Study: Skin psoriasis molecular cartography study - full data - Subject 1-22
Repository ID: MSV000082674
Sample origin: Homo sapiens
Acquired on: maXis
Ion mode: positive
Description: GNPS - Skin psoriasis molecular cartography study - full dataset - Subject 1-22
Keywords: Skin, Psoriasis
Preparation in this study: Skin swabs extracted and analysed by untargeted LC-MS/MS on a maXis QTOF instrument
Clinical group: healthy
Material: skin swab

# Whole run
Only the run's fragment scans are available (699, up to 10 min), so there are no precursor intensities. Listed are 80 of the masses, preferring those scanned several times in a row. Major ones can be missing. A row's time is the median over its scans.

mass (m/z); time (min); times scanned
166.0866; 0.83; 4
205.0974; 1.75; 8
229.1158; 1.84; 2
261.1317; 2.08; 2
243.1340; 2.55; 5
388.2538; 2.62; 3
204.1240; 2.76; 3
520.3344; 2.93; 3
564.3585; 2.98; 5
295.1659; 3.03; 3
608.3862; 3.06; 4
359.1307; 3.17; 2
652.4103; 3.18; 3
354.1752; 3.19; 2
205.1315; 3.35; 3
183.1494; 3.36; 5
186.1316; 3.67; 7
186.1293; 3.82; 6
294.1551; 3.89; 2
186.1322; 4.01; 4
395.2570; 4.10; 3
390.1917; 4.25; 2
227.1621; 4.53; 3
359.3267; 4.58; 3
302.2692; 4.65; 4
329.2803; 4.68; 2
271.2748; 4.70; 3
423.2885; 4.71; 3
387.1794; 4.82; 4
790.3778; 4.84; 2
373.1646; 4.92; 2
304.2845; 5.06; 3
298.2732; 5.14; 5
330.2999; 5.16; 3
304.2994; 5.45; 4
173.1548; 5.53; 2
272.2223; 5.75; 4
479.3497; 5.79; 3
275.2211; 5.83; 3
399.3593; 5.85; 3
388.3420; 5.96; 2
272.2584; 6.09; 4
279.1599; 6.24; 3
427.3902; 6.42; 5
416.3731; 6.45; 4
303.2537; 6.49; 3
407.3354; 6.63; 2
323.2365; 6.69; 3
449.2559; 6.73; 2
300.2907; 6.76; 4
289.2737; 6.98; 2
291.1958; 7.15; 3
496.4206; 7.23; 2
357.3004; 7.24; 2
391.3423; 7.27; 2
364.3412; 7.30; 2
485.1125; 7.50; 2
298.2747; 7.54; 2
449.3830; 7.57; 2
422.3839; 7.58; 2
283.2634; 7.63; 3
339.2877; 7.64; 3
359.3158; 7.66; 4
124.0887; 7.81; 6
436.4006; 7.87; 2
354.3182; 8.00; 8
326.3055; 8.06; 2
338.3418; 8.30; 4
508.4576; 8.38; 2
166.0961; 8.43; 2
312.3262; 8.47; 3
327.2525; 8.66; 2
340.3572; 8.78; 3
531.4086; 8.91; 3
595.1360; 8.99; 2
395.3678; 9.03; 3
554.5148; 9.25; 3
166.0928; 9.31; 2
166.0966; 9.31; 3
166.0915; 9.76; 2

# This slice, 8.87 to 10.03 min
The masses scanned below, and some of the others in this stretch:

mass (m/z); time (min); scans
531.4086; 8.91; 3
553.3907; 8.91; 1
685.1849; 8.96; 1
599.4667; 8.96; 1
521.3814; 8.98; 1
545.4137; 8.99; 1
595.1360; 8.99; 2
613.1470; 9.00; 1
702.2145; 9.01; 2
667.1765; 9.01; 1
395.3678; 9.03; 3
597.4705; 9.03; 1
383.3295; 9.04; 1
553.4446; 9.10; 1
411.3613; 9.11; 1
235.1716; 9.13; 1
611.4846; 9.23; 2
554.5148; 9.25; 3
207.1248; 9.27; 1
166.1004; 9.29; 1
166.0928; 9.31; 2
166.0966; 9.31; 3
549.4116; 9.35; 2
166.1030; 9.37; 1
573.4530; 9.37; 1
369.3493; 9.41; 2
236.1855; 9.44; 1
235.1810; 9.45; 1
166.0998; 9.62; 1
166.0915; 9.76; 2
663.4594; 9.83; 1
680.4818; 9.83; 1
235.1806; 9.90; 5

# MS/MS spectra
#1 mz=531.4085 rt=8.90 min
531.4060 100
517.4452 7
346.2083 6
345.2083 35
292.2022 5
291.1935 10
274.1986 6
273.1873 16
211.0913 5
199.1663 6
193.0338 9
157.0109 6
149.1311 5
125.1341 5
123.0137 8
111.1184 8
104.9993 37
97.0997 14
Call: [M+H]+ of C30H58O5S; probably CCCCCCCCCCCCOC(=O)CCSCCC(=O)OCCCCCCC(O)CCCCC or a near isomer. Estimated probability 0.74.
Candidates for C30H58O5S [M+H]+, with the chance of each:
CCCCCCCCCCCCOC(=O)CCSCCC(=O)OCCCCCCC(O)CCCCC (0.23)
Didodecyl 3,3'-sulphinylbispropionate, CCCCCCCCCCCCOC(=O)CC[S+]([O-])CCC(=O)OCCCCCCCCCCCC (0.20)
something else (0.57)
Fragment ions:
104.9993 C3H5O2S+
273.1873 C15H29O2S+
291.1935 C18H27O3+
292.2022 C18H28O3+•
345.2083 C18H33O4S+ loss of C12H26O
531.4060 C30H59O5S+ precursor

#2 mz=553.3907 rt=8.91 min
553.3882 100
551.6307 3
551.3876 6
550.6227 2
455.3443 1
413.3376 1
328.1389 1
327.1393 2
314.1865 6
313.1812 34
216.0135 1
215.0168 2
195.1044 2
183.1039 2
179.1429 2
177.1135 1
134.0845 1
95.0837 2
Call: Comes out with scan 1, and together they fit one molecule, C30H58O5S, as [M+H]+ there and [M+Na]+ here. Without that clue: [M+Na]+ of C33H54O5; a weak lead is vitamin e succinate, Cc1c(C)c2c(c(C)c1OC(=O)CCC(=O)O)CCC(C)(CCCC(C)CCCC(C)CCCC(C)C)O2 or something close to it. A better scan would help confirm this. Estimated probability 0.53.
Fragment ions:
179.1429 C12H19O+
313.1812 C20H25O3+
553.3882 C33H54NaO5+ precursor

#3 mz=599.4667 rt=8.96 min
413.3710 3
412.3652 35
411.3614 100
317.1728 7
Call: C38H63O5+; most likely C38H62O5 as [M+H]+. No structure assigned. Estimated probability 0.74.
Candidates for C38H62O5 [M+H]+, with the chance of each:
CCC(CCC(C)C1CCC2C3C(=O)C=C4CC(OC(=O)CCCCCCCC(=O)O)CCC4(C)C3CCC12C)C(C)C (in silico) (0.15)
something else (0.85)
Fragment ions:
317.1728 C19H25O4+
411.3614 C29H47O+ loss of C9H16O4

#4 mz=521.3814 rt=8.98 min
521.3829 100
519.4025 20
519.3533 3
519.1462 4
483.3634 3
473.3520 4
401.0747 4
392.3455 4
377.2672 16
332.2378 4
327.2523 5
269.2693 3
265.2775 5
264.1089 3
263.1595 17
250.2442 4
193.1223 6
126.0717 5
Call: Tentative composition C29H54NaO6+. A better scan would help confirm this.

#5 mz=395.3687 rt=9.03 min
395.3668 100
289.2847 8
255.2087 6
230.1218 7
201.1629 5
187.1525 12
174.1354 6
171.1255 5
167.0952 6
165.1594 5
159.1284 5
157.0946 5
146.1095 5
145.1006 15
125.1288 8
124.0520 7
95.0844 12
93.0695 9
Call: Small ions: 145.1006 C11H13+, 93.0695 C7H9+. No confident formula. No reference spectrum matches.

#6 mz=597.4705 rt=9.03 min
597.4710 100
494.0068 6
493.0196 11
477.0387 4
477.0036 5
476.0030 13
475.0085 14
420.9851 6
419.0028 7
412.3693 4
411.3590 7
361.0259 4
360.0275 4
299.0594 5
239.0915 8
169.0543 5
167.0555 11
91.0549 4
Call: Small ions: 91.0549 C7H7+. Possible markers: 91.0549 (benzyl or tropylium). No confident formula. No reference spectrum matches.

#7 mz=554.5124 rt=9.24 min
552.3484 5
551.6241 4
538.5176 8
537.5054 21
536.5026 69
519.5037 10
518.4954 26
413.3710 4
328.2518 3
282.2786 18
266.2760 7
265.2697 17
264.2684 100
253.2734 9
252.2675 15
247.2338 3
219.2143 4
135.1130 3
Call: C34H68NO4+; most likely C34H67NO4 as [M+H]+. No structure assigned. Estimated probability 0.97.
Fragment ions:
252.2675 C17H34N+
264.2684 C18H34N+
282.2786 C18H36NO+
518.4954 C34H64NO2+ loss of 2 H2O
536.5026 C34H66NO3+ loss of H2O

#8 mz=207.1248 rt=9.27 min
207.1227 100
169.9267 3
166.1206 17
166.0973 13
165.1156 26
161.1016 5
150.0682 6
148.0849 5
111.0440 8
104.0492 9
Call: Tentative composition C10H15N4O+. A better scan would help confirm this.

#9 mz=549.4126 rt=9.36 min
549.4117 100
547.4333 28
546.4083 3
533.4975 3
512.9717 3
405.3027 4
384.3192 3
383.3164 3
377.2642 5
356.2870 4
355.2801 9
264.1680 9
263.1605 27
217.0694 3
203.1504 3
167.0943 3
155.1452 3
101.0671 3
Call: Tentative composition C31H58NaO6+. Estimated probability 0.55.
Fragment ions:
263.1605 C14H24NaO3+
355.2801 C19H40NaO4+ loss of C12H18O2
377.2642 C21H38NaO4+ loss of C10H20O2
383.3164 C23H43O4+ loss of C8H15NaO2
549.4117 C31H58NaO6+ precursor

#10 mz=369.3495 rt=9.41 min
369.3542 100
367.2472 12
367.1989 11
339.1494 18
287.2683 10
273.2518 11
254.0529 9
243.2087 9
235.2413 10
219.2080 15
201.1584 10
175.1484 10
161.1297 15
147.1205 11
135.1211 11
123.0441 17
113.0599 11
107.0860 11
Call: Composition C27H45+; not identified further. A better scan would help confirm this.

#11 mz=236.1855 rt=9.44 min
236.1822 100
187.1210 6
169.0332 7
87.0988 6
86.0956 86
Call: C14H23N2O+; most likely C14H22N2O as [M+H]+. No structure assigned. The selected precursor is its M+1 isotope peak. Estimated probability 0.80.

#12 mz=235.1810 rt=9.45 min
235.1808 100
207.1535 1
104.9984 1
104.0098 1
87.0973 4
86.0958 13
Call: C14H23N2O+; most likely C14H22N2O as [M+H]+. No structure assigned. Estimated probability 0.84.
Fragment ions:
86.0958 C5H12N+ loss of C9H11NO
235.1808 C14H23N2O+ precursor

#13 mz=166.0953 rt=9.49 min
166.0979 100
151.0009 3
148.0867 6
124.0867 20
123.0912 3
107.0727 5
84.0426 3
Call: C8H12N3O+; most likely C8H11N3O as [M+H]+. No structure assigned. Estimated probability 0.85.
Candidates for C8H11N3O [M+H]+, with the chance of each:
CC(=O)Nc1ccc(C)c(N)n1 (in silico) (0.08)
CC(=O)Nc1cc(C)cc(N)n1 (in silico) (0.04)
CC(=O)Nc1nc(N)ccc1C (in silico) (0.03)
something else (0.85)
Fragment ions:
107.0727 C7H9N+•
123.0912 C7H11N2+ loss of HNCO
124.0867 C6H10N3+ loss of C2H2O
148.0867 C8H10N3+ loss of H2O
166.0979 C8H12N3O+ precursor

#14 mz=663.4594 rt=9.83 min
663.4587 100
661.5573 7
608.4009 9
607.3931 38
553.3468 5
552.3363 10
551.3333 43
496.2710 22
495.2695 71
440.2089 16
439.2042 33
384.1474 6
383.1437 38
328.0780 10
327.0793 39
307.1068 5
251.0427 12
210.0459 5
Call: [M+H]+ of C42H63O4P, probably Tris(2,4-di-tert-butylphenyl)phosphate, CC(C)(C)c1ccc(OP(=O)(Oc2ccc(C(C)(C)C)cc2C(C)(C)C)Oc2ccc(C(C)(C)C)cc2C(C)(C)C)c(C(C)(C)C)c1.

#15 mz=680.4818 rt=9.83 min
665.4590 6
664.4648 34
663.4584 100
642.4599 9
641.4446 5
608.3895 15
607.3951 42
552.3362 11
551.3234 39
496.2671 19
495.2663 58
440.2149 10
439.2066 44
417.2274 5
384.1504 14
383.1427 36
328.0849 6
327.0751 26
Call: Comes out with scan 14, and together they fit one molecule, C42H63O4P, as [M+H]+ there and [M+NH4]+ here. So this ion is probably C42H67NO4P+.

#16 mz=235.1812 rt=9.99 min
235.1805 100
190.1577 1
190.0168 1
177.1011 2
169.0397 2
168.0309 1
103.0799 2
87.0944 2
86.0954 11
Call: C14H23N2O+; most likely C14H22N2O as [M+H]+. No structure assigned. A better scan would help confirm this. Estimated probability 0.83.
Fragment ions:
86.0954 C5H12N+ loss of C9H11NO
177.1011 C10H13N2O+ loss of C4H10
190.1577 C13H20N+ loss of CH3NO
235.1805 C14H23N2O+ precursor

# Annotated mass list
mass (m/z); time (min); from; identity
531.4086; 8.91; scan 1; likely CCCCCCCCCCCCOC(=O)CCSCCC(=O)OCCCCCCC(O)CCCCC or an isomer, C30H58O5S [M+H]+, usually a lab contaminant
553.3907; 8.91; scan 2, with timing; tentatively vitamin e succinate or an isomer, C33H54O5 [M+Na]+, though it may just be [M+Na]+ of the molecule that gives 531.4086 (likely CCCCCCCCCCCCOC(=O)CCSCCC(=O)OCCCCCCC(O)CCCCC or an isomer), usually a lab contaminant
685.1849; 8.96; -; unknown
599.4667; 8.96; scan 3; probably C38H62O5 [M+H]+
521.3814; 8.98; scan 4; tentatively C29H54NaO6+
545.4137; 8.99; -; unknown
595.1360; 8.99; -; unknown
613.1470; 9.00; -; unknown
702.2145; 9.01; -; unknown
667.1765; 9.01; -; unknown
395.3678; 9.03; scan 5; unknown
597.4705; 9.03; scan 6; unknown
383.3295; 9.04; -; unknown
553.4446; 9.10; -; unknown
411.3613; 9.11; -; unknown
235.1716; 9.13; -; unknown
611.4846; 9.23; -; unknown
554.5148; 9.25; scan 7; probably C34H67NO4 [M+H]+
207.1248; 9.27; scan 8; tentatively C10H15N4O+
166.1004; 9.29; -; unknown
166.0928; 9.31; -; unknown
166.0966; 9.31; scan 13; probably C8H11N3O [M+H]+
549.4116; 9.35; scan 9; tentatively C31H58NaO6+
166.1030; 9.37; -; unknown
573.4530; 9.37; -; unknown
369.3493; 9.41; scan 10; probably C27H45+
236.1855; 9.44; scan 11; perhaps an isotope peak of C14H23N2O+
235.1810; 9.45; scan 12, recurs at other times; probably C14H22N2O [M+H]+ (perhaps background, or a peak's tail)
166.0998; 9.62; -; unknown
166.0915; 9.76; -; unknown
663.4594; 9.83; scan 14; likely Tris(2,4-di-tert-butylphenyl)phosphate, C42H63O4P [M+H]+, usually a lab contaminant
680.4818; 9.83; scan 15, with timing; probably [M+NH4]+ of the molecule that gives 663.4594 (likely Tris(2,4-di-tert-butylphenyl)phosphate), usually a lab contaminant
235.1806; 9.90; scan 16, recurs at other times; probably C14H22N2O [M+H]+ (perhaps background, or a peak's tail)

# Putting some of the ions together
- At 9.83 min, 2 masses probably come from one molecule, likely Tris(2,4-di-tert-butylphenyl)phosphate (C42H63O4P), usually a lab contaminant: 663.4594 [M+H]+ and 680.4818 [M+NH4]+.